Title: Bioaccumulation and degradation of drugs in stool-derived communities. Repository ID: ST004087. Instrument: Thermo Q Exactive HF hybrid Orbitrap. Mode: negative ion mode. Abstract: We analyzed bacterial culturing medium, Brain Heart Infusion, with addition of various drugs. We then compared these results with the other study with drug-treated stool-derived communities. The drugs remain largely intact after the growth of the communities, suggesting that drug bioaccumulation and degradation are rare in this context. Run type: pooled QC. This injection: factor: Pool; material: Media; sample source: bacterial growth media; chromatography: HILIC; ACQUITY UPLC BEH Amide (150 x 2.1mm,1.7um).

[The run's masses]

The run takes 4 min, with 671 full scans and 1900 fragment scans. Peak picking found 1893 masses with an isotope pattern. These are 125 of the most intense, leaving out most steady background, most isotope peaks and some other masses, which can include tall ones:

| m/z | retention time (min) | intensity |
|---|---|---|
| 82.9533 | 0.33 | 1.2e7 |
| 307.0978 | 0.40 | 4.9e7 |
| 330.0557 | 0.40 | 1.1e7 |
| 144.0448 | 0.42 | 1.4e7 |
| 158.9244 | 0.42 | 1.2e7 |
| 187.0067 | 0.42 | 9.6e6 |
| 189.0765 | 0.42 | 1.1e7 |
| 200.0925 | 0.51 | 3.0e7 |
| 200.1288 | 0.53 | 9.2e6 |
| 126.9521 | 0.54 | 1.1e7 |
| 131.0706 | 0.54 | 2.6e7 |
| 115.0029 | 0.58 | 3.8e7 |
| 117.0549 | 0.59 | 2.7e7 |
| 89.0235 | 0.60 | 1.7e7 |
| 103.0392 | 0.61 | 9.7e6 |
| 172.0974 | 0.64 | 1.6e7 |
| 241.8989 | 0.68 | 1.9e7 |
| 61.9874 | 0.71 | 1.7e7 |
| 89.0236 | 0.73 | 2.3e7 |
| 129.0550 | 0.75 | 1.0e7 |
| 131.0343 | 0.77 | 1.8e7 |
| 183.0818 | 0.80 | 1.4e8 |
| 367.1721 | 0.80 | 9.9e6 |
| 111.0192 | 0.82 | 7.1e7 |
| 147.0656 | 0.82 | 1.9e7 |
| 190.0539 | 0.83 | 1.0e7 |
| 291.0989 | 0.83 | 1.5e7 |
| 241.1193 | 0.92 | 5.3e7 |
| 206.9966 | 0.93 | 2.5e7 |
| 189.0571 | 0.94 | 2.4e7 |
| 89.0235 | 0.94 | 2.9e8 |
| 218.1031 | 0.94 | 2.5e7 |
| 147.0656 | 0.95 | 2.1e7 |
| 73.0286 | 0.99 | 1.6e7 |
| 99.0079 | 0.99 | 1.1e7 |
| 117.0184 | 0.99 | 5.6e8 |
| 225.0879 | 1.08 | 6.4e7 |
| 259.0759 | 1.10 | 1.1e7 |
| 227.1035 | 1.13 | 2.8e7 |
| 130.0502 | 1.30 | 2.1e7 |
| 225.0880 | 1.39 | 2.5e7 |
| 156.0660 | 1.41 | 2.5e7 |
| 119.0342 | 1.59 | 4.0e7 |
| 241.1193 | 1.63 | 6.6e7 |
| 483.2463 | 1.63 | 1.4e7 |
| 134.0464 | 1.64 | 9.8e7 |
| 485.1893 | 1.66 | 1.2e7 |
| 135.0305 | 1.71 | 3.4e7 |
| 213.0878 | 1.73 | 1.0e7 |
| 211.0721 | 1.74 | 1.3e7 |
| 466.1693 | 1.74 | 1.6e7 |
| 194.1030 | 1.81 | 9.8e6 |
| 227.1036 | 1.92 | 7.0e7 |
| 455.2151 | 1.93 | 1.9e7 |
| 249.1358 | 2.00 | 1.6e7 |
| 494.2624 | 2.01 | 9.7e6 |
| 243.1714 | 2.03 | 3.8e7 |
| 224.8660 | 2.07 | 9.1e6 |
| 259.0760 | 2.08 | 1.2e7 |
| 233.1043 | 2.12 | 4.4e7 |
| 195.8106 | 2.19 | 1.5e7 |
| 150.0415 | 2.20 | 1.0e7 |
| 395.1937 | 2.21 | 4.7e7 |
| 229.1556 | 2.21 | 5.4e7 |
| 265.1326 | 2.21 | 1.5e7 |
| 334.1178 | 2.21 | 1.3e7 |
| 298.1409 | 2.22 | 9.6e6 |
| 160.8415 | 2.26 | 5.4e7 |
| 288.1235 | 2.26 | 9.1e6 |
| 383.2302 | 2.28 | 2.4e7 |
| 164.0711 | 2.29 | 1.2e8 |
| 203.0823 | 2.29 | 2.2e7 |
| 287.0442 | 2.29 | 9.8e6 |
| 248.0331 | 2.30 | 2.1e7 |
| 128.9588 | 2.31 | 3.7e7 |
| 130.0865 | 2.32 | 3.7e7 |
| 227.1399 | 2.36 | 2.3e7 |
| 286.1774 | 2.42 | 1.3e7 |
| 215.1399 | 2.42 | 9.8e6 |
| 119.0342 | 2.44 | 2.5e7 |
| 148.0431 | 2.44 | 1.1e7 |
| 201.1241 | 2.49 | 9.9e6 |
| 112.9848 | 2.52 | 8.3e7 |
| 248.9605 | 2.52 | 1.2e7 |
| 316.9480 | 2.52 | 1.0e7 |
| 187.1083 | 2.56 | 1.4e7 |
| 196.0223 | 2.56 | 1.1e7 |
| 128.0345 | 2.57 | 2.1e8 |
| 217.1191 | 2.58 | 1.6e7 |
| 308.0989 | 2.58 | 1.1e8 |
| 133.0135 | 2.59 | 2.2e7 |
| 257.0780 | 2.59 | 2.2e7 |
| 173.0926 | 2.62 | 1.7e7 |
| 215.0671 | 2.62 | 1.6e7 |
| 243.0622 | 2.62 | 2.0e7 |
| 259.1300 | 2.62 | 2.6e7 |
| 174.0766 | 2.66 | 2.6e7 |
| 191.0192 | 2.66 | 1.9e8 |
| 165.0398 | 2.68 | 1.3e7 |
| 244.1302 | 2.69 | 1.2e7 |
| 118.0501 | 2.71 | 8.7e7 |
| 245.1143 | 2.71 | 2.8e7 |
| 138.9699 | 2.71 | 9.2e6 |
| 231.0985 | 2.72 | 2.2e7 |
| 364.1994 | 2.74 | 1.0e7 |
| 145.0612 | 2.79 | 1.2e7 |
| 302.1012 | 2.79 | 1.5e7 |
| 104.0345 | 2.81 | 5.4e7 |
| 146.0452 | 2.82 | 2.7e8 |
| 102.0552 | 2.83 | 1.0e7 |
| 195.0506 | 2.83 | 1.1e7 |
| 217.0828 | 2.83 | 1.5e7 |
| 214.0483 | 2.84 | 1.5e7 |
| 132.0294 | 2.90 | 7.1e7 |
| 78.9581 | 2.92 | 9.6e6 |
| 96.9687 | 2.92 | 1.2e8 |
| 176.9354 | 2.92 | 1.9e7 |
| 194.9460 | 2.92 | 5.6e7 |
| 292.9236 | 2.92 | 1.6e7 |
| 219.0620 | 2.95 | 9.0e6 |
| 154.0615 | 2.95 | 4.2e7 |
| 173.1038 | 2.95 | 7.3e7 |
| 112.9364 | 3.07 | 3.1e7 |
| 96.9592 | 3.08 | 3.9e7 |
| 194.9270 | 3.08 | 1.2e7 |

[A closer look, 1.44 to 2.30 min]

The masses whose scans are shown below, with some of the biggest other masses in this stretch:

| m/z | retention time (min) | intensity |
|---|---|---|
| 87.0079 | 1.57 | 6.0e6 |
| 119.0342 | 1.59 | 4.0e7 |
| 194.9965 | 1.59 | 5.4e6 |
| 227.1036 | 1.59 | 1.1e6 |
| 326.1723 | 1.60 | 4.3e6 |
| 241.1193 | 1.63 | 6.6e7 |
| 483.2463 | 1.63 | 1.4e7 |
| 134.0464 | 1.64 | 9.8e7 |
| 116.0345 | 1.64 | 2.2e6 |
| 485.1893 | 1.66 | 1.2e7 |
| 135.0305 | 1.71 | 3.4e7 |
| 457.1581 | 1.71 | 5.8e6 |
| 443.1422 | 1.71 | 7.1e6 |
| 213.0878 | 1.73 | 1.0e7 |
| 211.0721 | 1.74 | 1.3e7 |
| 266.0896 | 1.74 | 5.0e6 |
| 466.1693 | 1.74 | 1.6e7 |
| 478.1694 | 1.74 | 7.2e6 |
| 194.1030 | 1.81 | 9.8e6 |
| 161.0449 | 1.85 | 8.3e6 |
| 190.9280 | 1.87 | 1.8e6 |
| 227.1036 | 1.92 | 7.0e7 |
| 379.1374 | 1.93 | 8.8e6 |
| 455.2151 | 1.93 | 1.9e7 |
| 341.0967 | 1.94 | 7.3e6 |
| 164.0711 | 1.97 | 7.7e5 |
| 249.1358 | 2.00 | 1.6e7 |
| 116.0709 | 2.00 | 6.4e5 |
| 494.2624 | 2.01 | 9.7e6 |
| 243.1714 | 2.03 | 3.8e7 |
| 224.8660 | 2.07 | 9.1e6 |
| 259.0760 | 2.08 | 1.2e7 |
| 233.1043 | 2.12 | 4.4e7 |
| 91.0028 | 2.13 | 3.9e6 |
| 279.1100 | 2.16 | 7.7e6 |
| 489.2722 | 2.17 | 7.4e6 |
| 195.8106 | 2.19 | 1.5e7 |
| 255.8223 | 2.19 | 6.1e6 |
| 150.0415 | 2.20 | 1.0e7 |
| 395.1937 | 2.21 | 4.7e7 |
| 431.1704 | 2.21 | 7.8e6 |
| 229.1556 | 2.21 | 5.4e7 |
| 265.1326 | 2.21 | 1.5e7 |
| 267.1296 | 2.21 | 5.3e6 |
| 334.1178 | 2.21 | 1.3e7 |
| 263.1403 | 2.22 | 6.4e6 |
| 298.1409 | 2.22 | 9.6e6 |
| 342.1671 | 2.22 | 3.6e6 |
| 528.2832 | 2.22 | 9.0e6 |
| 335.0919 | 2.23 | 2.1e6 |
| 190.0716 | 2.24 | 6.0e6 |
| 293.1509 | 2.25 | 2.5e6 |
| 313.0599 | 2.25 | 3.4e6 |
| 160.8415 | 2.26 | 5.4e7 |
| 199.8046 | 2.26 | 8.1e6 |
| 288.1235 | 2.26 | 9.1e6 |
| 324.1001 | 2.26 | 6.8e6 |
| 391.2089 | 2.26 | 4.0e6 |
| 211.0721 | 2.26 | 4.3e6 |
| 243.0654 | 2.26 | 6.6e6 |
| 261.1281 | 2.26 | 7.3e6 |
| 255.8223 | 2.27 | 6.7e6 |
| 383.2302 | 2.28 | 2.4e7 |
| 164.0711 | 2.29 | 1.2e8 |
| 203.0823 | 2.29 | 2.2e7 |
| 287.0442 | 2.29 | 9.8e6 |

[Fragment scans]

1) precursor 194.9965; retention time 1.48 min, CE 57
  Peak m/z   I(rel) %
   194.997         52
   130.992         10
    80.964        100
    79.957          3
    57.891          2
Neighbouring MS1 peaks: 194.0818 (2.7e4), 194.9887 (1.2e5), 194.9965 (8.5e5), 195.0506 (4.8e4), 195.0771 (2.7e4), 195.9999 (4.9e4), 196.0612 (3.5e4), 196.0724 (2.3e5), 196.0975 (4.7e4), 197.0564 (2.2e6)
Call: Ion C5H7O6S-, likely [M-H]- of C5H8O6S; structure open. Confidence 0.99.
Candidates for C5H8O6S [M-H]-, with the chance of each: O=C(O)C(=O)CCCS(=O)(=O)O (in silico) (0.07); 2-oxo-4-sulfopentanoic acid, CC(CC(=O)C(=O)O)S(=O)(=O)O (0.05); COC(=O)C(=O)CCS(=O)(=O)O (in silico) (0.03); something else (0.85)
Peaks: 194.997: precursor; 80.964: HO3S-

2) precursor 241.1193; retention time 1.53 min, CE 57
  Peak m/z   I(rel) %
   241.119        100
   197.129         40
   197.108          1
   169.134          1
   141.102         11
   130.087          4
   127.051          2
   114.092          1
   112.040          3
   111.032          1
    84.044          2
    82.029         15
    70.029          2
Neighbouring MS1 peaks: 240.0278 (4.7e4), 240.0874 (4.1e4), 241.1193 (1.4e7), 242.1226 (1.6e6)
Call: Ion formula C11H17N2O4-; adduct and structure open. Confidence 1.00. Likely class: Carboxylic acids and derivatives.
Peaks: 241.119: precursor; 197.129: C10H17N2O2- (CO2 lost); 141.102: C7H13N2O-; 130.087: C6H12NO2-; 127.051: C5H7N2O2-; 112.040: C5H6NO2-; 82.029: C4H4NO-; 70.029: C3H4NO-

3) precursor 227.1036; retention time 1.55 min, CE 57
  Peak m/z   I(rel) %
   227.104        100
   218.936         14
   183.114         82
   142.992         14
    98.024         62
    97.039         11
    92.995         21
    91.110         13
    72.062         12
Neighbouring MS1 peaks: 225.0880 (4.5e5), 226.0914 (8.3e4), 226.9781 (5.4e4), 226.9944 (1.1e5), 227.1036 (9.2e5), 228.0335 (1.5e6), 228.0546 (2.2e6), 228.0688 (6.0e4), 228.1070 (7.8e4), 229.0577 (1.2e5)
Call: Ion C10H15N2O4-, likely [M-H]- of C10H16N2O4; structure open. Confidence 0.97.
Candidates for C10H16N2O4 [M-H]-, with the chance of each: CC(C)CC1NC(=O)C(CC(=O)O)NC1=O (0.07); 2-(5-butan-2-yl-3,6-dioxopiperazin-2-yl)acetic acid, CCC(C)C1NC(=O)C(CC(=O)O)NC1=O (in silico) (0.04); something else (0.89)
Peaks: 227.104: precursor; 183.114: C9H15N2O2- (CO2 lost); 98.024: C4H4NO2-; 97.039: C4H5N2O-

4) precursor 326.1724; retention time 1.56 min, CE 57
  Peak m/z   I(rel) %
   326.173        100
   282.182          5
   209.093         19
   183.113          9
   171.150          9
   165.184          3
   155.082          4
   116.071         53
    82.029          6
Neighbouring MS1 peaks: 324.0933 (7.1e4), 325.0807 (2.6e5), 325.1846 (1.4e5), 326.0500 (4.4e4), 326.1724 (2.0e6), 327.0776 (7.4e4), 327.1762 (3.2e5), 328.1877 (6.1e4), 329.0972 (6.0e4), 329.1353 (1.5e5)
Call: Ion formula C15H24N3O5-; adduct and structure open. Confidence 1.00.
Peaks: 326.173: precursor; 282.182: C14H24N3O3- (CO2 lost); 209.093: C10H13N2O3-; 183.113: C9H15N2O2-; 171.150: C9H19N2O-; 155.082: C7H11N2O2-; 116.071: C5H10NO2-; 82.029: C4H4NO-

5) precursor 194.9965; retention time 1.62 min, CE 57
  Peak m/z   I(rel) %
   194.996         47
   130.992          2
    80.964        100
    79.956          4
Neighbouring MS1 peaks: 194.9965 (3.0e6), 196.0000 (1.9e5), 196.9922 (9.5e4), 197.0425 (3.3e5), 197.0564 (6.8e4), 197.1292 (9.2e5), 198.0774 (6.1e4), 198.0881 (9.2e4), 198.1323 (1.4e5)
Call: Ion C5H7O6S-, likely [M-H]- of C5H8O6S; structure open. Confidence 0.99.
Candidates for C5H8O6S [M-H]-, with the chance of each: O=C(O)C(=O)CCCS(=O)(=O)O (in silico) (0.07); 2-oxo-4-sulfopentanoic acid, CC(CC(=O)C(=O)O)S(=O)(=O)O (0.05); COC(=O)C(=O)CCS(=O)(=O)O (in silico) (0.03); something else (0.85)
Peaks: 194.996: precursor; 80.964: HO3S-

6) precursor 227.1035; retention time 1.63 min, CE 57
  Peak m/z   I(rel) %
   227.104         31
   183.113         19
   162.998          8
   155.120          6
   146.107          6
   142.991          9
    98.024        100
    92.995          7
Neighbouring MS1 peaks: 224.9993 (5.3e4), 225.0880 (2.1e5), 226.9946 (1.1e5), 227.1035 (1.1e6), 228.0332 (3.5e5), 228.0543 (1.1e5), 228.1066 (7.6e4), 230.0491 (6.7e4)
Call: Ion C10H15N2O4-, likely [M-H]- of C10H16N2O4; structure open. Confidence 0.97.
Peaks: 227.104: precursor; 183.113: C9H15N2O2- (CO2 lost); 98.024: C4H4NO2-

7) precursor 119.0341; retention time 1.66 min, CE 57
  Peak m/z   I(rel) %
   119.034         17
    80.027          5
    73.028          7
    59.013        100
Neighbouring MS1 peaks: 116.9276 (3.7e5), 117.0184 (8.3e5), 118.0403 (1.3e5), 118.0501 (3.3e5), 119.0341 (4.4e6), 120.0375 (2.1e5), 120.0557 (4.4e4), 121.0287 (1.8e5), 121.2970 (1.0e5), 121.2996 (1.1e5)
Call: Ion formula C4H7O4-; adduct and structure open. Confidence 0.92.
Peaks: 119.034: precursor; 73.028: C3H5O2- (CH2O2 lost); 59.013: C2H3O2- (C2H4O2 lost)

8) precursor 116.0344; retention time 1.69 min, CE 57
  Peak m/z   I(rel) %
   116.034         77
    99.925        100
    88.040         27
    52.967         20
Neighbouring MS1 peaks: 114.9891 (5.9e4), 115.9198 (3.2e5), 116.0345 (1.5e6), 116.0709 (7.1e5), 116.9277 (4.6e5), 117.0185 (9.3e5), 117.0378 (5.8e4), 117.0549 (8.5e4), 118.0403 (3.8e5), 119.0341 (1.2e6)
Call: Ion formula C4H6NO3-; adduct and structure open. This scan alone may not settle the call.

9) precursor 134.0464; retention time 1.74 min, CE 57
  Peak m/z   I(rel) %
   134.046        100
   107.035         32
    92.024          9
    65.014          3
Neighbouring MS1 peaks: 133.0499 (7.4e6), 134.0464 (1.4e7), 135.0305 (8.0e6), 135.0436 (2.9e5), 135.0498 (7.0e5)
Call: Tentatively Adenine, Nc1nc[nH]c2ncnc1-2 (C5H5N5, [M-H]-). This scan alone may not settle the call. Confidence 0.61.
Candidates for C5H5N5 [M-H]-, with the chance of each: Adenine, Nc1nc[nH]c2ncnc1-2 (0.61); something else (0.39)
Peaks: 134.046: precursor; 107.035: C4H3N4- (HCN lost); 92.024: C4H2N3- (CH2N2 lost); 65.014: C3HN2- (C2H3N3 lost)

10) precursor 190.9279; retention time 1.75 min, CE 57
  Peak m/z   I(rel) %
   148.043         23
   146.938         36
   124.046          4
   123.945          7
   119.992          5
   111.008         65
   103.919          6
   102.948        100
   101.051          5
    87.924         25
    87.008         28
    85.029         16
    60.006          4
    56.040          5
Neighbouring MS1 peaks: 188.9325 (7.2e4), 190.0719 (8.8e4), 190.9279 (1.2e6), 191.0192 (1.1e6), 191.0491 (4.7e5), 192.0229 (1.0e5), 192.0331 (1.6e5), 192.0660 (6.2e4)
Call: Likely inorganic or metal-containing ion. Confidence 0.80. The spectrum may be mixed.

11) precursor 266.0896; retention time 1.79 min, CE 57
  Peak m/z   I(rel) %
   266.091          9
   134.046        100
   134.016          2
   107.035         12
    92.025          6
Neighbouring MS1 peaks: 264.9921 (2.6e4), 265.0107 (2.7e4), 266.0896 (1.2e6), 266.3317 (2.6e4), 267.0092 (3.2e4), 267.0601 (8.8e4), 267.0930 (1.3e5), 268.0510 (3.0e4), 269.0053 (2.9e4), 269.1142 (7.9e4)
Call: Likely Adenosine, Nc1ncnc2c1ncn2C1OC(CO)C(O)C1O (C10H13N5O4, [M-H]-). Confidence 0.78.
Candidates for C10H13N5O4 [M-H]-, with the chance of each: Adenosine, Nc1ncnc2c1ncn2C1OC(CO)C(O)C1O (0.78); something else (0.22)
Peaks: 266.091: precursor; 134.046: C5H4N5- deprotonated adenine; 92.025: C4H2N3-

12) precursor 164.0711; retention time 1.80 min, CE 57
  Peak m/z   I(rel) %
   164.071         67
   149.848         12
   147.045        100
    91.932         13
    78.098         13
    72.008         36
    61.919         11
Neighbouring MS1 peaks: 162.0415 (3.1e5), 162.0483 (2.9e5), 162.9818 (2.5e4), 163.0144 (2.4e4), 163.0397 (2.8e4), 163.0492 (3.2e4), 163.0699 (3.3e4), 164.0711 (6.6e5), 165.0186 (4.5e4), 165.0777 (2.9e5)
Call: [M-H]- of C9H11NO2; probably Phenylalanine, NC(Cc1ccccc1)C(=O)O or a near isomer. Confidence 0.81. Likely class: Carboxylic acids and derivatives.
Candidates for C9H11NO2 [M-H]-, with the chance of each: Phenylalanine, NC(Cc1ccccc1)C(=O)O (0.46); something else (0.54)
Peaks: 164.071: precursor; 147.045: C9H7O2- (NH3 lost); 72.008: C2H2NO2- (C7H8 lost)

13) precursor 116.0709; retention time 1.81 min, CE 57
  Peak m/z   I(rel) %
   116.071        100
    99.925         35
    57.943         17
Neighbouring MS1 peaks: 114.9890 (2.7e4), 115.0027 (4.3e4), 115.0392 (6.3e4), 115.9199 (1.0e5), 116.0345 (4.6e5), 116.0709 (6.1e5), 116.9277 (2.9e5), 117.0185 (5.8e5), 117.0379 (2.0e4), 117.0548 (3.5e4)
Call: Tentative composition C5H10NO2-. This scan alone may not settle the call.

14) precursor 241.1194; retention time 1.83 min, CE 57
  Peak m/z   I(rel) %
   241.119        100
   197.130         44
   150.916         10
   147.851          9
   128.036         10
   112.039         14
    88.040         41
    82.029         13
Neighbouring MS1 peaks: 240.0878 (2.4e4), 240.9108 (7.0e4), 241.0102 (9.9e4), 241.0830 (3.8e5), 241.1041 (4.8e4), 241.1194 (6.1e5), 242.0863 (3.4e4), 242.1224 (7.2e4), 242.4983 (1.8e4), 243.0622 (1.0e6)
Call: Tentative composition C11H17N2O4-. Confidence 0.52. The spectrum may be mixed.
Candidates for C11H18N2O4 [M-H]-, with the chance of each: Pyroglutamylleucine, CC(C)CC(NC(=O)C1CCC(=O)N1)C(=O)O (0.12); O=C(O)CN(CC(=O)O)C1CCN(C2CC2)C1 (0.03); PyroglutamylIsoleucine, CCC(C)C(NC(=O)C1CCC(=O)N1)C(=O)O (0.03); something else (0.82)
Peaks: 241.119: precursor; 197.130: C10H17N2O2- (CO2 lost); 128.036: C5H6NO3-; 112.039: C5H6NO2-; 88.040: C3H6NO2-; 82.029: C4H4NO-

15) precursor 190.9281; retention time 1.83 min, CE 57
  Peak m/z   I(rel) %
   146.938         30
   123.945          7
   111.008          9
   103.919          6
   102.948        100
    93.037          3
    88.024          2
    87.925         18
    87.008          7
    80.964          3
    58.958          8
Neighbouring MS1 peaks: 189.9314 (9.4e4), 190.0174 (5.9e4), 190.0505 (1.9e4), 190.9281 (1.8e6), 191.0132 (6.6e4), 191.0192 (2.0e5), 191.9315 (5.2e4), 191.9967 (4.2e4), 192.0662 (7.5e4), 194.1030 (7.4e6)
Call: Likely inorganic or metal-containing ion. Confidence 0.80.

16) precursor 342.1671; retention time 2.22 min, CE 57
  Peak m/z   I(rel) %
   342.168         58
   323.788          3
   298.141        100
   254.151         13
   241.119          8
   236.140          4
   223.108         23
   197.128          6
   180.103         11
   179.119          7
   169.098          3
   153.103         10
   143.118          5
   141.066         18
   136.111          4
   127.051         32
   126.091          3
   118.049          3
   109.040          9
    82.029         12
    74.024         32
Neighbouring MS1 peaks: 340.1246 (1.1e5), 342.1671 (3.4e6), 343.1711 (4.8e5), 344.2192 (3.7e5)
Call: Ion C15H24N3O6-, likely [M-H]- of C15H25N3O6; structure open. Confidence 0.99.
Candidates for C15H25N3O6 [M-H]-, with the chance of each: CC(C)CC(NC(=O)C1CCC(=O)N1)C(=O)NC(C(=O)O)C(C)O (in silico) (0.06); CCC(C)C(NC(=O)C1CCC(=O)N1)C(=O)NC(C(=O)O)C(C)O (in silico) (0.05); something else (0.89)
Peaks: 342.168: precursor; 241.119: C11H17N2O4-; 223.108: C11H15N2O3-; 197.128: C10H17N2O2-; 180.103: C10H14NO2-; 179.119: C10H15N2O-; 153.103: C8H13N2O-; 143.118: C7H15N2O-; 141.066: C6H9N2O2-; 127.051: C5H7N2O2-; 109.040: C5H5N2O-; 82.029: C4H4NO-; 74.024: C2H4NO2-

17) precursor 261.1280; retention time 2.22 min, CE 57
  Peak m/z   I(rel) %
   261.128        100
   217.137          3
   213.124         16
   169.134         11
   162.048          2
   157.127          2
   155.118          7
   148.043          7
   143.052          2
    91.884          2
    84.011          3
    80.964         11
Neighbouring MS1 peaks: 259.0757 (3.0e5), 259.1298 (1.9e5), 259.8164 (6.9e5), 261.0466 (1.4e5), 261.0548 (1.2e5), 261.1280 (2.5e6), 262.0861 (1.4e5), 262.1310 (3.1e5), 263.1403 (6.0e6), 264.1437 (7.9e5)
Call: [M-H]- of C11H22N2O3S; a weak lead is Leu-met, CSCCC(NC(=O)C(N)CC(C)C)C(=O)O or something close to it. Confidence 0.53. Likely class: Carboxylic acids and derivatives.
Candidates for C11H22N2O3S [M-H]-, with the chance of each: H-Ile-Met-OH, CCC(C)C(N)C(=O)NC(CCSC)C(=O)O (0.18); Leu-met, CSCCC(NC(=O)C(N)CC(C)C)C(=O)O (0.18); something else (0.64)
Peaks: 261.128: precursor; 217.137: C10H21N2OS- (CO2 lost); 213.124: C10H17N2O3- (CH4S lost); 169.134: C9H17N2O- (C2H4O2S lost); 155.118: C8H15N2O-; 148.043: C5H10NO2S-; 143.052: C7H11OS-; 80.964: HO3S-

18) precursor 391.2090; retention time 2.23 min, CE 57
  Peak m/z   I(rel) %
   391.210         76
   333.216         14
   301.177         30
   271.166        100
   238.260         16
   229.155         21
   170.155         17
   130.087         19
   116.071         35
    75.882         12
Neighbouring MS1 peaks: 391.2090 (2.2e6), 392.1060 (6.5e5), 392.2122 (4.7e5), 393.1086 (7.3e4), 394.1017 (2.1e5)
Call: Mass differences fit C6H10O5 to 229.155.

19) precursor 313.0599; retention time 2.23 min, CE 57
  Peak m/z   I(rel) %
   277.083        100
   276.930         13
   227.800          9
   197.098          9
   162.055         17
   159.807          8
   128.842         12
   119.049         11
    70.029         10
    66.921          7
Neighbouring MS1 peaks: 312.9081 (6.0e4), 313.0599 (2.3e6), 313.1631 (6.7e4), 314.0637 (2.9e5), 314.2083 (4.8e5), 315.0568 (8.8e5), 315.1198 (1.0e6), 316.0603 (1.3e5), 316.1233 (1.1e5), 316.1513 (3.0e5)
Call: Ion C13H14ClN2O5-, likely [M+Cl]- of C13H14N2O5; structure open. Confidence 0.84. Likely class: Carboxylic acids and derivatives. Another ion of the same compound would help confirm this.
Peaks: 277.083: C13H13N2O5- (HCl lost); 162.055: C9H8NO2-; 119.049: C8H7O-; 70.029: C3H4NO-

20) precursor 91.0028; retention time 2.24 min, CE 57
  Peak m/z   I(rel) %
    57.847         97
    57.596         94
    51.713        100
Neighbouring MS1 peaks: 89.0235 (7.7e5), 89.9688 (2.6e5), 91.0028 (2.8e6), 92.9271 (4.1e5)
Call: Likely inorganic or metal-containing ion. This scan alone may not settle the call. Confidence 0.61.

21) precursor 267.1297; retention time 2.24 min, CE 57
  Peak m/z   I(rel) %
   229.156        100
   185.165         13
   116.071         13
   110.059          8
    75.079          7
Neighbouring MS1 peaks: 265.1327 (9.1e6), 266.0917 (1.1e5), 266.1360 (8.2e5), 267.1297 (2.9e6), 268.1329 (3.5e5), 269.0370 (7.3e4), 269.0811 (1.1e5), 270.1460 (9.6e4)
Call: Ion C11H22ClN2O3-, likely [M+Cl]- of C11H22N2O3; structure open. The selected precursor is its M+2 isotope peak. Confidence 0.80.

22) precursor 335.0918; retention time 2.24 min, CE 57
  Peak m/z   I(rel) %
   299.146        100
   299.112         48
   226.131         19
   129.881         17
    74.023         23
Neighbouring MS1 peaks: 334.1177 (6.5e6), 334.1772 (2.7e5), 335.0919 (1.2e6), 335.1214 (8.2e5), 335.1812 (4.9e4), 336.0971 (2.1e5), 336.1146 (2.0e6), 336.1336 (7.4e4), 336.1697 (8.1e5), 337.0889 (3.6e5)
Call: Mass differences fit HCl to 299.112.

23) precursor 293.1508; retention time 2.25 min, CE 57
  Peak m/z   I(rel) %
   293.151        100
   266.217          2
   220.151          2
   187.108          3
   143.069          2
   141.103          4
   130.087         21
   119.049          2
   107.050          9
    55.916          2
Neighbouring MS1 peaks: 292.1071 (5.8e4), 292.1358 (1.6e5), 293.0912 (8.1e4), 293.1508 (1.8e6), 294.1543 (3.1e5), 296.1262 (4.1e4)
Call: [M-H]- of C15H22N2O4; a weak lead is H-Tyr-Leu-OH, CC(C)CC(NC(=O)C(N)Cc1ccc(O)cc1)C(=O)O or something close to it. Confidence 0.53. Likely class: Carboxylic acids and derivatives.
Peaks: 293.151: precursor; 187.108: C8H15N2O3-; 141.103: C7H13N2O-; 130.087: C6H12NO2-; 119.049: C8H7O-; 107.050: C7H7O-

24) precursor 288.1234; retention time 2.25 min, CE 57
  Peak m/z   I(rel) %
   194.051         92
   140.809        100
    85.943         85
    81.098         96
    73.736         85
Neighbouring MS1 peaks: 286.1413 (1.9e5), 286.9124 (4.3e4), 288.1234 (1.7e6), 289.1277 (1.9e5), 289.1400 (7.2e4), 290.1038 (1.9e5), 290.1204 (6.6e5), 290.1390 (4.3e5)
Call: Ion formula C11H19ClN5O2-; adduct and structure open. Another ion of the same compound would help confirm this. Much of the strong signal is not assigned to this ion.

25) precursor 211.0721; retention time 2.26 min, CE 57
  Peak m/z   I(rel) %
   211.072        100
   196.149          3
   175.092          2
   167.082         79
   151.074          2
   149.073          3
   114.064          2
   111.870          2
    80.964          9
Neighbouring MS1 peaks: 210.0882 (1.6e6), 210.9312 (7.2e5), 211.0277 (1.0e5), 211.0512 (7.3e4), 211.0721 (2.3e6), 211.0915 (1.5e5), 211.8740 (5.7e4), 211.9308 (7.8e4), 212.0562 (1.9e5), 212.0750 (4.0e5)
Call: Ion C9H11N2O4-, likely [M-H]- of C9H12N2O4; structure open. This scan alone may not settle the call. Confidence 0.92.
Peaks: 211.072: precursor; 167.082: C8H11N2O2- (CO2 lost)

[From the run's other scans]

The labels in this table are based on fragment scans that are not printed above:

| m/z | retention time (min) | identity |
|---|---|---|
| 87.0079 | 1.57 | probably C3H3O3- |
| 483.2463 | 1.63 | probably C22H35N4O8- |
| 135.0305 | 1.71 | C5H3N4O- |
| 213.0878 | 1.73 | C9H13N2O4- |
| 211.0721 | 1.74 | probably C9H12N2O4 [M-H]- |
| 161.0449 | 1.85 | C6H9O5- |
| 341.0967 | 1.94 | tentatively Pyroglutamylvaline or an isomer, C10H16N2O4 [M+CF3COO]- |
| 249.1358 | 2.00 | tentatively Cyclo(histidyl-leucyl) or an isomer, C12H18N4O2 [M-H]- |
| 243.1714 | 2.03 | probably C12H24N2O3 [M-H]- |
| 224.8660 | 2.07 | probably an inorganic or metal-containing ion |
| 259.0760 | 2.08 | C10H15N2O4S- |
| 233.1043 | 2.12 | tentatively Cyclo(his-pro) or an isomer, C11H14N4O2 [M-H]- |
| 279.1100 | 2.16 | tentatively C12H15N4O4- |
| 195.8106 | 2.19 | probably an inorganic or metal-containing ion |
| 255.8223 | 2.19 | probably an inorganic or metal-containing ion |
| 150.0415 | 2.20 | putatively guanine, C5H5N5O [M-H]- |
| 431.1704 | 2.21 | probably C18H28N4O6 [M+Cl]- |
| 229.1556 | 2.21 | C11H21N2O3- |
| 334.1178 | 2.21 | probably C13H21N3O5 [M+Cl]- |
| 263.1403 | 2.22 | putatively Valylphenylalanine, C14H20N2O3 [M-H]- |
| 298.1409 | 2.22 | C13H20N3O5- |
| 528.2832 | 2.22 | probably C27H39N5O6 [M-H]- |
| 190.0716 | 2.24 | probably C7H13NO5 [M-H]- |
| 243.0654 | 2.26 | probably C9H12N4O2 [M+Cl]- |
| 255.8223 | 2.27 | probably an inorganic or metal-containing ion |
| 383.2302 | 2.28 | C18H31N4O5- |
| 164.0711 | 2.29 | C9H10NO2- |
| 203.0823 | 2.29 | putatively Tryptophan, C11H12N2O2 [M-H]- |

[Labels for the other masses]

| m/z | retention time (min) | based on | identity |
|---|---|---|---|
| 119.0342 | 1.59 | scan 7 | C4H7O4- |
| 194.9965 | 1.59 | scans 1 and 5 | probably C5H8O6S [M-H]- |
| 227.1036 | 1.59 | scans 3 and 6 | probably C10H16N2O4 [M-H]- |
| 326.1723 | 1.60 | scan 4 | C15H24N3O5- |
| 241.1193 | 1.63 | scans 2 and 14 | C11H17N2O4- |
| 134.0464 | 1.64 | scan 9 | tentatively Adenine, C5H5N5 [M-H]- |
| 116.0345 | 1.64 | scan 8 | probably C4H6NO3- |
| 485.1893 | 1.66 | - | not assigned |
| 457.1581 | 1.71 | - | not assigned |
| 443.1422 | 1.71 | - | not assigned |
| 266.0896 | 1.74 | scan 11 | likely Adenosine, C10H13N5O4 [M-H]- |
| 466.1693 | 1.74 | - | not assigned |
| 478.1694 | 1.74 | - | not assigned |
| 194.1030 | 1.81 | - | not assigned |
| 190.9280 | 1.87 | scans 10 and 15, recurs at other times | probably an inorganic or metal-containing ion (perhaps background, or a peak's tail) |
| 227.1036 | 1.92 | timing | probably [M-H]- of the molecule that gives 341.0967 (tentatively Pyroglutamylvaline or an isomer) |
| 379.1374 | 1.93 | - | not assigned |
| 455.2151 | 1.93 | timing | probably [2M-H]- of the molecule that gives 341.0967 (tentatively Pyroglutamylvaline or an isomer) |
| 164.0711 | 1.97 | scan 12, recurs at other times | likely Phenylalanine or an isomer, C9H11NO2 [M-H]- (perhaps background, or a peak's tail) |
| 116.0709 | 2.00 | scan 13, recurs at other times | tentatively C5H10NO2- (perhaps background, or a peak's tail) |
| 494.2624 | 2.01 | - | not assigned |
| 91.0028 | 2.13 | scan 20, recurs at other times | probably an inorganic or metal-containing ion (perhaps background, or a peak's tail) |
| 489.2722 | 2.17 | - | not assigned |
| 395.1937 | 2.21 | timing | probably [M-H]- of the molecule that gives 431.1704 (C18H28N4O6) |
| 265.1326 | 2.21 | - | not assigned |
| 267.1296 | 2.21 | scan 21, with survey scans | probably an isotope peak of 265.1326 |
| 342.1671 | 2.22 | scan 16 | probably C15H25N3O6 [M-H]- |
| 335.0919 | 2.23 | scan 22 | not assigned |
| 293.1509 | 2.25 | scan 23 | tentatively H-Tyr-Leu-OH or an isomer, C15H22N2O4 [M-H]- |
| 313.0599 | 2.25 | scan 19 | probably C13H14N2O5 [M+Cl]- |
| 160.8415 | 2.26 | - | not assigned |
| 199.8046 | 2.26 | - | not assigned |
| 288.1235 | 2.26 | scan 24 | probably C11H19ClN5O2- (the spectrum may be mixed) |
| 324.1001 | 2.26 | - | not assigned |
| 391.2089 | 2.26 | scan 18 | not assigned |
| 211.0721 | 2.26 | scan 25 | probably C9H12N2O4 [M-H]- |
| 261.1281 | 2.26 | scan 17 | tentatively Leu-met or an isomer, C11H22N2O3S [M-H]- |
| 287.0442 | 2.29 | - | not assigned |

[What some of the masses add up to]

- At 1.94 min, 3 masses probably come from one molecule, tentatively Pyroglutamylvaline or an isomer (C10H16N2O4): 341.0967 [M+CF3COO]-, 227.1036 [M-H]- and 455.2151 [2M-H]-.
- At 2.21 min, 2 masses probably come from one molecule, C18H28N4O6: 431.1704 [M+Cl]- and 395.1937 [M-H]-.